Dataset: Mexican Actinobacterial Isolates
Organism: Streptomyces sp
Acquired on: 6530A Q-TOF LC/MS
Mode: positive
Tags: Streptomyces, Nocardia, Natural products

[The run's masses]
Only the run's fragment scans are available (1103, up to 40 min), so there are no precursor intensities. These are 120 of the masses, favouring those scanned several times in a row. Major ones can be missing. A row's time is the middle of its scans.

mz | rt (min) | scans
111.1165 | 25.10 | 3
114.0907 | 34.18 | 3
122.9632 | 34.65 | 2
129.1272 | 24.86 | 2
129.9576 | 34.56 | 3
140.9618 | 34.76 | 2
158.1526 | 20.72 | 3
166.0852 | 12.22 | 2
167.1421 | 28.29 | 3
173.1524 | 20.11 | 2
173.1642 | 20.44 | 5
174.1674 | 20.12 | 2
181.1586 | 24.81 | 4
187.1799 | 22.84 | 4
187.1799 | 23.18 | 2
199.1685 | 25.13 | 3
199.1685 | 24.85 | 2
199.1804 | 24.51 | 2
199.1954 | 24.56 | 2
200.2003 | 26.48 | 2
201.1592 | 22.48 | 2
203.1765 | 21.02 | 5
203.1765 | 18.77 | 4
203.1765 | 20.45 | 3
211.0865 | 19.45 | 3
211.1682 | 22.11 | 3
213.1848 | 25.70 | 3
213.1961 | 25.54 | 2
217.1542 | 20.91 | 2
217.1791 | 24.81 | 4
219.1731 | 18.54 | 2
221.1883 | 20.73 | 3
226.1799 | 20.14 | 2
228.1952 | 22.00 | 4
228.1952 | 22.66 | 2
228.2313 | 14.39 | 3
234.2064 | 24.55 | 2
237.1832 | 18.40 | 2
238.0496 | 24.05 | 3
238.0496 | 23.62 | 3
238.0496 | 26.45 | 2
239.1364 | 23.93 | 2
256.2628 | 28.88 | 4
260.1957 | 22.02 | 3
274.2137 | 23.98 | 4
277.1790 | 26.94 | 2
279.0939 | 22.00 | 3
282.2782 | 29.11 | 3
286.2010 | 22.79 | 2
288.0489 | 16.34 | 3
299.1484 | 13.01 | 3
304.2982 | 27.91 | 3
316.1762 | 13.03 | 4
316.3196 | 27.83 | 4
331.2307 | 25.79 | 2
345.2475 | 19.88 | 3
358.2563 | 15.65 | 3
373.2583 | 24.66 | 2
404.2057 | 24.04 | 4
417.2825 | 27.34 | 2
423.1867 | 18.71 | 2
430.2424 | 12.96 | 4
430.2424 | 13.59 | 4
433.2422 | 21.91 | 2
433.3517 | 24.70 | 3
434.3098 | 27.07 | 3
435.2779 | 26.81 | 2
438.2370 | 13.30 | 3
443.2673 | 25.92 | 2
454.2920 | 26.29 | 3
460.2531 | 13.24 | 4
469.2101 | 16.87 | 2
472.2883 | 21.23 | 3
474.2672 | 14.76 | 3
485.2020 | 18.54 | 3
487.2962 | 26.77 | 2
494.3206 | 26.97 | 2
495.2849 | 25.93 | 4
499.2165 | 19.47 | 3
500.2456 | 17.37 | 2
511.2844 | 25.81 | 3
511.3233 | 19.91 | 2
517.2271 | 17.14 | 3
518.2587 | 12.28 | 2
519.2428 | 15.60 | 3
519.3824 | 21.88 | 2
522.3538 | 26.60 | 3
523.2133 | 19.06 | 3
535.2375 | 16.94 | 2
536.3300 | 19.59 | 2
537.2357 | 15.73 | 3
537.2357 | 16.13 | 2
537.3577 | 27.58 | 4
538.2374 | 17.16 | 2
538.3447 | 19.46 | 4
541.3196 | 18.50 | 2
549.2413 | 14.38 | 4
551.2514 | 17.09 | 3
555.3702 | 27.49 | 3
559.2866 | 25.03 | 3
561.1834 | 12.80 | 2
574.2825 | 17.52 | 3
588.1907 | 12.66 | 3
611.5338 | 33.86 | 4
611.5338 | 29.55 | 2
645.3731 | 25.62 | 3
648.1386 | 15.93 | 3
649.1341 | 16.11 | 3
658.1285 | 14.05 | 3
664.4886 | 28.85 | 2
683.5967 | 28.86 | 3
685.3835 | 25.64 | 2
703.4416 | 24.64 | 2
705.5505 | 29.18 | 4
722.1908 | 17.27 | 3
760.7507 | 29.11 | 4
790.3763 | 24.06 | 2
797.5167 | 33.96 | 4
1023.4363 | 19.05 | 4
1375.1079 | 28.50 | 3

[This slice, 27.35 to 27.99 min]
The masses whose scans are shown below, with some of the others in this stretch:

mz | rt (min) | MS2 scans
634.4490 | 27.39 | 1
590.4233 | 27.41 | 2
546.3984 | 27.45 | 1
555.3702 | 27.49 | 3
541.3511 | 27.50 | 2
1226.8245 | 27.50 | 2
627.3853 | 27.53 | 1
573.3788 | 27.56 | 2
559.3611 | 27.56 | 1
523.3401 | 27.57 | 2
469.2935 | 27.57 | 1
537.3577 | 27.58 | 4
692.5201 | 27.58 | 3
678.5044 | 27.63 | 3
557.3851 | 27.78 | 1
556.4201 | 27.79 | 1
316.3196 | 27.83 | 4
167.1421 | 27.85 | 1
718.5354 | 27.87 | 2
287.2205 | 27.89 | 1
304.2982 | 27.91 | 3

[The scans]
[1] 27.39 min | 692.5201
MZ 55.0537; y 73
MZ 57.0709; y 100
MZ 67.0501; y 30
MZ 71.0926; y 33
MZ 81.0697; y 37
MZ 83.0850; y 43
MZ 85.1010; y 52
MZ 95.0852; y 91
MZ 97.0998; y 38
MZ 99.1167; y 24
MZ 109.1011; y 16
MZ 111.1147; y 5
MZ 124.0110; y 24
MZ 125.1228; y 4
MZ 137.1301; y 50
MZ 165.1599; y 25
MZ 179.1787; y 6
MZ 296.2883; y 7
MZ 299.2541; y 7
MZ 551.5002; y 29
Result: The ion is C37H75NO8P+. Class: Glycerophospholipids.
Fragment ions: 55.0537: C4H7+; 57.0709: C4H9+; 81.0697: C6H9+; 83.0850: C6H11+; 85.1010: C6H13+; 95.0852: C7H11+; 97.0998: C7H13+; 99.1167: C7H15+; 109.1011: C8H13+; 179.1787: C13H23+; 299.2541: C18H35O3+; 551.5002: C35H67O4+ (loss of C2H8NO4P)

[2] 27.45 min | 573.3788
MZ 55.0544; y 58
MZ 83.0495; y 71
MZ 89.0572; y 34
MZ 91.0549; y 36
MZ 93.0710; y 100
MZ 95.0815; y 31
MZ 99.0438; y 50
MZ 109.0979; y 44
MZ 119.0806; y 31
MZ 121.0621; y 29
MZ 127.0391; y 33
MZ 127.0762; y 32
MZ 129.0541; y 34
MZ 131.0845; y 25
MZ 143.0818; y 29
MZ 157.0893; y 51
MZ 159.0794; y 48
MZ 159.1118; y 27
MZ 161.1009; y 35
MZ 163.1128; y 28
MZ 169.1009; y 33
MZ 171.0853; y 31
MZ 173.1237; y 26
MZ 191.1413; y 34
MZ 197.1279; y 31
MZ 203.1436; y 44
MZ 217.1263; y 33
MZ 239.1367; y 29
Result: Best ion formula, uncertain: C34H53O7+.
Fragment ions: 55.0544: C4H7+; 83.0495: C5H7O+; 91.0549: C7H7+; 93.0710: C7H9+; 99.0438: C5H7O2+; 127.0391: C6H7O3+; 127.0762: C7H11O2+; 129.0541: C6H9O3+; 131.0845: C10H11+; 159.0794: C11H11O+; 163.1128: C11H15O+; 169.1009: C13H13+; 191.1413: C13H19O+; 203.1436: C14H19O+

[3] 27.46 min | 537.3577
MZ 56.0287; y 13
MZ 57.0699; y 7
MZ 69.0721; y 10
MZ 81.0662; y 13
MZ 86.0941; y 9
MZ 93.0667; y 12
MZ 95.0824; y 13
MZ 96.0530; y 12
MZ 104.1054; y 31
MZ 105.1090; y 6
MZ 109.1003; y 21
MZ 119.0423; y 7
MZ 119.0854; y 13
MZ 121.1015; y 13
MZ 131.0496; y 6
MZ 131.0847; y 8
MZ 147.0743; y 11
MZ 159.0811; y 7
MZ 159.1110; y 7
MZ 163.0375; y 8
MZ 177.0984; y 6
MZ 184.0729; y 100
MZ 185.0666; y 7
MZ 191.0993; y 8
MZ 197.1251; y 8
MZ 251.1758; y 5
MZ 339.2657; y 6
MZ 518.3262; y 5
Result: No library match. No confident formula. Small ions: 147.0743 C5H11N2O3+, 121.1015 C9H13+, 104.1054 C5H14NO+, 57.0699 C4H9+. Often a marker: 104.1054 (choline); isomers are possible.

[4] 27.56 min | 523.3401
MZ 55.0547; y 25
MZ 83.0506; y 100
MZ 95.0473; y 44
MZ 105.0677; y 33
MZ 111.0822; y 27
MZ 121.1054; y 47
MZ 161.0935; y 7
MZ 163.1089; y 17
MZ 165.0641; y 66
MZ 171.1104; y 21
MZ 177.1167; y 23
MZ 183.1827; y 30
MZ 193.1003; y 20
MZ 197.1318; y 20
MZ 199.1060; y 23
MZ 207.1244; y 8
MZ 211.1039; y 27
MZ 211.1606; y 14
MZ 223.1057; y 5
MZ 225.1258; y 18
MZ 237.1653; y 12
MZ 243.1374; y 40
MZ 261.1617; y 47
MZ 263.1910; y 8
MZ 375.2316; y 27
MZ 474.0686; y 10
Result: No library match. No confident formula. Small ions: 83.0506 C5H7O+, 55.0547 C4H7+.

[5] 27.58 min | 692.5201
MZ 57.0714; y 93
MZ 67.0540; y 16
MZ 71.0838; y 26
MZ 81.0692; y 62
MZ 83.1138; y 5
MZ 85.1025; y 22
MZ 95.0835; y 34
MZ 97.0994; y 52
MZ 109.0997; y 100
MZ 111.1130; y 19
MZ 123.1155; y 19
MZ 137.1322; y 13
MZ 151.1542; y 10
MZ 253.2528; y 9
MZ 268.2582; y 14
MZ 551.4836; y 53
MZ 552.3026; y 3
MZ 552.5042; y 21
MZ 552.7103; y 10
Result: The ion is C37H75NO8P+. Class: Glycerophospholipids.
Fragment ions: 57.0714: C4H9+; 67.0540: C5H7+; 71.0838: C5H11+; 81.0692: C6H9+; 85.1025: C6H13+; 97.0994: C7H13+; 109.0997: C8H13+; 123.1155: C9H15+; 137.1322: C10H17+; 253.2528: C17H33O+; 551.4836: C31H68O5P+ (loss of C6H7NO3)

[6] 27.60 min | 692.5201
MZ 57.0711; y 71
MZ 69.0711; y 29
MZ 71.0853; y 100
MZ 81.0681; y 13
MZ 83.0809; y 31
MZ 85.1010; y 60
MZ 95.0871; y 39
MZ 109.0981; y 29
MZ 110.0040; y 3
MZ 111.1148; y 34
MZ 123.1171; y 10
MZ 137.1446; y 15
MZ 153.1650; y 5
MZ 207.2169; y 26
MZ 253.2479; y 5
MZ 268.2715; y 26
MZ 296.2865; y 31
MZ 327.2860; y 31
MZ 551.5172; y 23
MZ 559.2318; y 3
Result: The ion is C37H75NO8P+. Class: Glycerophospholipids.
Fragment ions: 57.0711: C4H9+; 69.0711: C5H9+; 71.0853: C5H11+; 81.0681: C6H9+; 85.1010: C6H13+; 95.0871: C7H11+; 111.1148: C8H15+; 123.1171: C9H15+; 153.1650: C11H21+; 327.2860: C20H39O3+

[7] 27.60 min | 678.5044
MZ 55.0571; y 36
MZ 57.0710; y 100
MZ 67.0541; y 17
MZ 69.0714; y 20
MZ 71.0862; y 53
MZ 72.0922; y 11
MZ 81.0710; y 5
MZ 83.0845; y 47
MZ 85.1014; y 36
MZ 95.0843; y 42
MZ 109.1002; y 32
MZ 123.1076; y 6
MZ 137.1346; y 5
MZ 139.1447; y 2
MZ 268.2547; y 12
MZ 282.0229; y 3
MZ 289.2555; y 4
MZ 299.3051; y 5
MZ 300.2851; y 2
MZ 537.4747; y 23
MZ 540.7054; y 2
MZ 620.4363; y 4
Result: The ion is C36H73NO8P+. Class: Glycerophospholipids.
Fragment ions: 57.0710: C4H9+; 67.0541: C5H7+; 69.0714: C5H9+; 71.0862: C5H11+; 81.0710: C6H9+; 83.0845: C6H11+; 85.1014: C6H13+; 95.0843: C7H11+; 109.1002: C8H13+

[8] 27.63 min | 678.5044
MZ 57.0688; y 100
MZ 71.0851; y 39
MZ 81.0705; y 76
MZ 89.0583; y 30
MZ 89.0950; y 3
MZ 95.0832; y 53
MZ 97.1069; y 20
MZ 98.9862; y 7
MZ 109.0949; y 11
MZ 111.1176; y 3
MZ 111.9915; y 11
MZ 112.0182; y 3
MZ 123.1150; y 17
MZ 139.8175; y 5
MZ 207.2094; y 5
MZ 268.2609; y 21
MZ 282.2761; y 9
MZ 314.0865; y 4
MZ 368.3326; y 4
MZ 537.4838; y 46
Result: Fragments are those of a phosphatidylethanolamine. Mass fits PE 31:0, C36H72NO8P, as [M+H]+.
Fragment ions: 57.0688: C4H9+; 71.0851: C5H11+; 81.0705: C6H9+; 123.1150: C9H15+; 207.2094: C15H27+; 268.2609: C17H34NO+; 282.2761: C18H36NO+; 368.3326: C26H42N+; 537.4838: C34H65O4+ (loss of C2H8NO4P)

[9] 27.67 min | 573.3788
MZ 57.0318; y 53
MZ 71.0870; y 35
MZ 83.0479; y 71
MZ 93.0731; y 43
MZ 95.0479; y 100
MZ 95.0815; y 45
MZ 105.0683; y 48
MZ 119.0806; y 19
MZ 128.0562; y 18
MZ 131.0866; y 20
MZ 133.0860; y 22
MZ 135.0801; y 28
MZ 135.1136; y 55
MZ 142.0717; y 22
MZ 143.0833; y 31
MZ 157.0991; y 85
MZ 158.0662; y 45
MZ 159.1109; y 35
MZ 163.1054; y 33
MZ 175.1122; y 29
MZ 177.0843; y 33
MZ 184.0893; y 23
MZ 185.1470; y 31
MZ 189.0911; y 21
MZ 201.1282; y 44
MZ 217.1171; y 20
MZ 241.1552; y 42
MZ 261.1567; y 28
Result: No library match. No confident formula. Small ions: 71.0870 C5H11+, 57.0318 C3H5O+.

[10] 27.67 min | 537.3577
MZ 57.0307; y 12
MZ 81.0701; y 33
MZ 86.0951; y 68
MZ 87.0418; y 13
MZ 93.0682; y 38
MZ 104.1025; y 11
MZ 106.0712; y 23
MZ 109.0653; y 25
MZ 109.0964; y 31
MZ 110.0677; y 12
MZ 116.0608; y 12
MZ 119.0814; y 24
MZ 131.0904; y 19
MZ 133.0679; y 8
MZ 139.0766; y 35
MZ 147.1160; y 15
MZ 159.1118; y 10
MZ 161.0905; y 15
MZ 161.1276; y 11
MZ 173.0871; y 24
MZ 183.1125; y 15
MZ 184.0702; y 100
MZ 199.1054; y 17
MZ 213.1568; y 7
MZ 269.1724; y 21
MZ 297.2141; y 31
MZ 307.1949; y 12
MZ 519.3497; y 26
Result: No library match. No confident formula. Mass differences fit H2O to 519.3497. Small ions: 161.0905 C6H13N2O3+, 86.0951 C5H12N+. Often a marker: 86.0951 (leucine or isoleucine immonium); isomers are possible.

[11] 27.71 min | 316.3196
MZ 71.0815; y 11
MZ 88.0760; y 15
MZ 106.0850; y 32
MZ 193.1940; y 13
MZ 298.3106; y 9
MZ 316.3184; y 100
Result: [M+H]+ of C19H41NO2; a weak lead is 2-[2-hydroxyethyl(pentadecyl)amino]ethanol, CCCCCCCCCCCCCCCN(CCO)CCO or something close to it.
Fragment ions: 88.0760: C4H10NO+; 106.0850: C4H12NO2+; 298.3106: C19H40NO+ (loss of H2O); 316.3184: C19H42NO2+ precursor

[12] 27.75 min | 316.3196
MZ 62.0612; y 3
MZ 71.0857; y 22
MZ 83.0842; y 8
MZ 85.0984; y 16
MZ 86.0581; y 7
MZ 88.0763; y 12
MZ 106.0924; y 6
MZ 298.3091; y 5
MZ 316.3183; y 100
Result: The ion is C19H42NO2+.
Fragment ions: 62.0612: C2H8NO+; 71.0857: C5H11+; 83.0842: C6H11+; 86.0581: C4H8NO+; 88.0763: C4H10NO+; 298.3091: C19H40NO+ (loss of H2O); 316.3183: C19H42NO2+ precursor

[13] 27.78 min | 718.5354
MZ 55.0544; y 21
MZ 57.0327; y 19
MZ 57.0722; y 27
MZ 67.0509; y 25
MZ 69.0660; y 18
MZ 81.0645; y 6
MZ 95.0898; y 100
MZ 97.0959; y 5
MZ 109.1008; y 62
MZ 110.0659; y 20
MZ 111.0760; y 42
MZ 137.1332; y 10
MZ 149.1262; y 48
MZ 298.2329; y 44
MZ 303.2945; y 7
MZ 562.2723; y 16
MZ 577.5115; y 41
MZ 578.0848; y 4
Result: Level 3: PE 34:1 | C39H76NO8P | [M+H]+.
Fragment ions: 55.0544: C4H7+; 57.0327: C3H5O+; 109.1008: C8H13+; 137.1332: C10H17+

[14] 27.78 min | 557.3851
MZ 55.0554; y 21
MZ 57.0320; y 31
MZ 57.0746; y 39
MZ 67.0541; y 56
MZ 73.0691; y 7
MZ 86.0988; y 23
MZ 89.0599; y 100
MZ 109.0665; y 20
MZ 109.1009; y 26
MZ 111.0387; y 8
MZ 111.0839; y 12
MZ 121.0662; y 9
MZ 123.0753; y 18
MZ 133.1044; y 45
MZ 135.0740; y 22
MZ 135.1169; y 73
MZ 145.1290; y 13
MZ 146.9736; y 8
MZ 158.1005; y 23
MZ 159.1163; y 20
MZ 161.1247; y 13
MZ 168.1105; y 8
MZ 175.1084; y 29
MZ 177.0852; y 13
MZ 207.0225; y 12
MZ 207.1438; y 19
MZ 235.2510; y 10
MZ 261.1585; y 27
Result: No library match. No confident formula. Small ions: 109.0665 C7H9O+, 89.0599 C4H9O2+, 57.0320 C3H5O+, 55.0554 C4H7+. Often a marker: 89.0599 (polyethylene glycol unit); isomers are possible.

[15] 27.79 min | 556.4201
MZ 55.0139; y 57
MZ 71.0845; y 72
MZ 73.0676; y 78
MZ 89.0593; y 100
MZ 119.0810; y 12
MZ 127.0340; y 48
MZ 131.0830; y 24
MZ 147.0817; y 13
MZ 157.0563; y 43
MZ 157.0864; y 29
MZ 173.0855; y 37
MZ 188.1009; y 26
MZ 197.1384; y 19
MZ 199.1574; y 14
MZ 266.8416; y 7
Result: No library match. No confident formula. Small ions: 89.0593 C4H9O2+, 71.0845 C5H11+. Often a marker: 89.0593 (polyethylene glycol unit); isomers are possible.

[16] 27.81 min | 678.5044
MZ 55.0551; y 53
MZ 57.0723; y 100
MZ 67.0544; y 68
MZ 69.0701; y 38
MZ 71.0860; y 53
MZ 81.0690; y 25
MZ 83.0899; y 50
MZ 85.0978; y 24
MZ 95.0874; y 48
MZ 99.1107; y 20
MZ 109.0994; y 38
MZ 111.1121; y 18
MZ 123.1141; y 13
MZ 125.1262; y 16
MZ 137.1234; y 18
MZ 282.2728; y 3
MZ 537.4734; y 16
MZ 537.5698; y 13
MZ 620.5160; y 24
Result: The ion is C36H73NO8P+. A better scan would help confirm this.

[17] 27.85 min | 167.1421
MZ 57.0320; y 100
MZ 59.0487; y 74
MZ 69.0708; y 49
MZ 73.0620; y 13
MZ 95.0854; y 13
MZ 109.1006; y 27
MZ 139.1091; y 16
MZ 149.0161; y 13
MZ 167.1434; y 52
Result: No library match. Ranked ion formulas (unconfirmed): C11H19O+ 0.61. If C11H19O+: fragments: 109.1006 C8H13+, 95.0854 C7H11+, 69.0708 C5H9+, 59.0487 C3H7O+, 57.0320 C3H5O+. Mass differences fit C2H4 to 139.1091.

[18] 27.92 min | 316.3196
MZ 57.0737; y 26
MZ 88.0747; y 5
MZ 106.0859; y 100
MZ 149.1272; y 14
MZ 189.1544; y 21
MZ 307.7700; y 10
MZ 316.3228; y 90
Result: Best ion formula, uncertain: C19H42NO2+.

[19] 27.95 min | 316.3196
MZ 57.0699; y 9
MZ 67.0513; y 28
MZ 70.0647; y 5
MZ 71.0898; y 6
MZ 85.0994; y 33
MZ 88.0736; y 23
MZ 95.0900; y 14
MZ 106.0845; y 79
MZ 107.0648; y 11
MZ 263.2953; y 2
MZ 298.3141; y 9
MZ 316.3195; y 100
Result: C19H42NO2+; most likely C19H41NO2 as [M+H]+. No structure assigned. A better scan would help confirm this.
Fragment ions: 57.0699: C4H9+; 70.0647: C4H8N+; 85.0994: C6H13+; 106.0845: C4H12NO2+; 316.3195: C19H42NO2+ precursor
Candidates, with the chance of each: 2-[2-hydroxyethyl(pentadecyl)amino]ethanol, CCCCCCCCCCCCCCCN(CCO)CCO as [M+H]+ (0.21); FA 19:0, CCCCCCCCCCCCCCCCCCC(=O)O as [M+NH4]+ (0.05); Methyl stearate, CCCCCCCCCCCCCCCCCC(=O)OC as [M+NH4]+ (0.04); none of these (0.70)

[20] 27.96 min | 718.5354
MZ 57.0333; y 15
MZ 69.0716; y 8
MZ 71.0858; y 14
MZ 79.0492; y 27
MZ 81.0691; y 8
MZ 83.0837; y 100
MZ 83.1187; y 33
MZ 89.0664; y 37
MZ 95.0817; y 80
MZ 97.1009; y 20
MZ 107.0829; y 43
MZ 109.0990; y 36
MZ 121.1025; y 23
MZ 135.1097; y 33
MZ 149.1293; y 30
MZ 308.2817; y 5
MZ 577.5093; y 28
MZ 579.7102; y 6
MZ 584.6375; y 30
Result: The ion is C39H77NO8P+. Much of the strong signal is not assigned to this ion.

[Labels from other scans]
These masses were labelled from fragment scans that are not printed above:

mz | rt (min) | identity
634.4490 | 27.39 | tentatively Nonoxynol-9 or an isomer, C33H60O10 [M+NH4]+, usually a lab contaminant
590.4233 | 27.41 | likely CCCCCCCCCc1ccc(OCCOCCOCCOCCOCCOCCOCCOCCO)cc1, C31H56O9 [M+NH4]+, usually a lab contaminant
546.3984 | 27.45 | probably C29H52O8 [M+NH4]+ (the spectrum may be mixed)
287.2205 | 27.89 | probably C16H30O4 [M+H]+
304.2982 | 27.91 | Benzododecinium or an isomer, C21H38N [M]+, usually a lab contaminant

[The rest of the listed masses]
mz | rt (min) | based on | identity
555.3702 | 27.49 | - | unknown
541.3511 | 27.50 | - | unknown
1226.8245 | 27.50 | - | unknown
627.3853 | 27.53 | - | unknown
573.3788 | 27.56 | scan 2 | tentatively C34H53O7+
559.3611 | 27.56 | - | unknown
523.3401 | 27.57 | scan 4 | unknown
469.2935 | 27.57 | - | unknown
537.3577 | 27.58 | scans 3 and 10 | unknown
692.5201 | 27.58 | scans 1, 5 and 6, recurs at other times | C37H75NO8P+ (perhaps background, or a peak's tail)
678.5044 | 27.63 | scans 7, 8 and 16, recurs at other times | PE 31:0, C36H72NO8P [M+H]+ (perhaps background, or a peak's tail)
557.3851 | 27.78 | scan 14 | unknown
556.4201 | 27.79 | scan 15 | unknown
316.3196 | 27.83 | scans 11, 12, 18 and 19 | tentatively 2-[2-hydroxyethyl(pentadecyl)amino]ethanol or an isomer, C19H41NO2 [M+H]+, usually a lab contaminant
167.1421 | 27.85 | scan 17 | unknown
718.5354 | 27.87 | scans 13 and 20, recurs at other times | PE 34:1, C39H76NO8P [M+H]+ (perhaps background, or a peak's tail)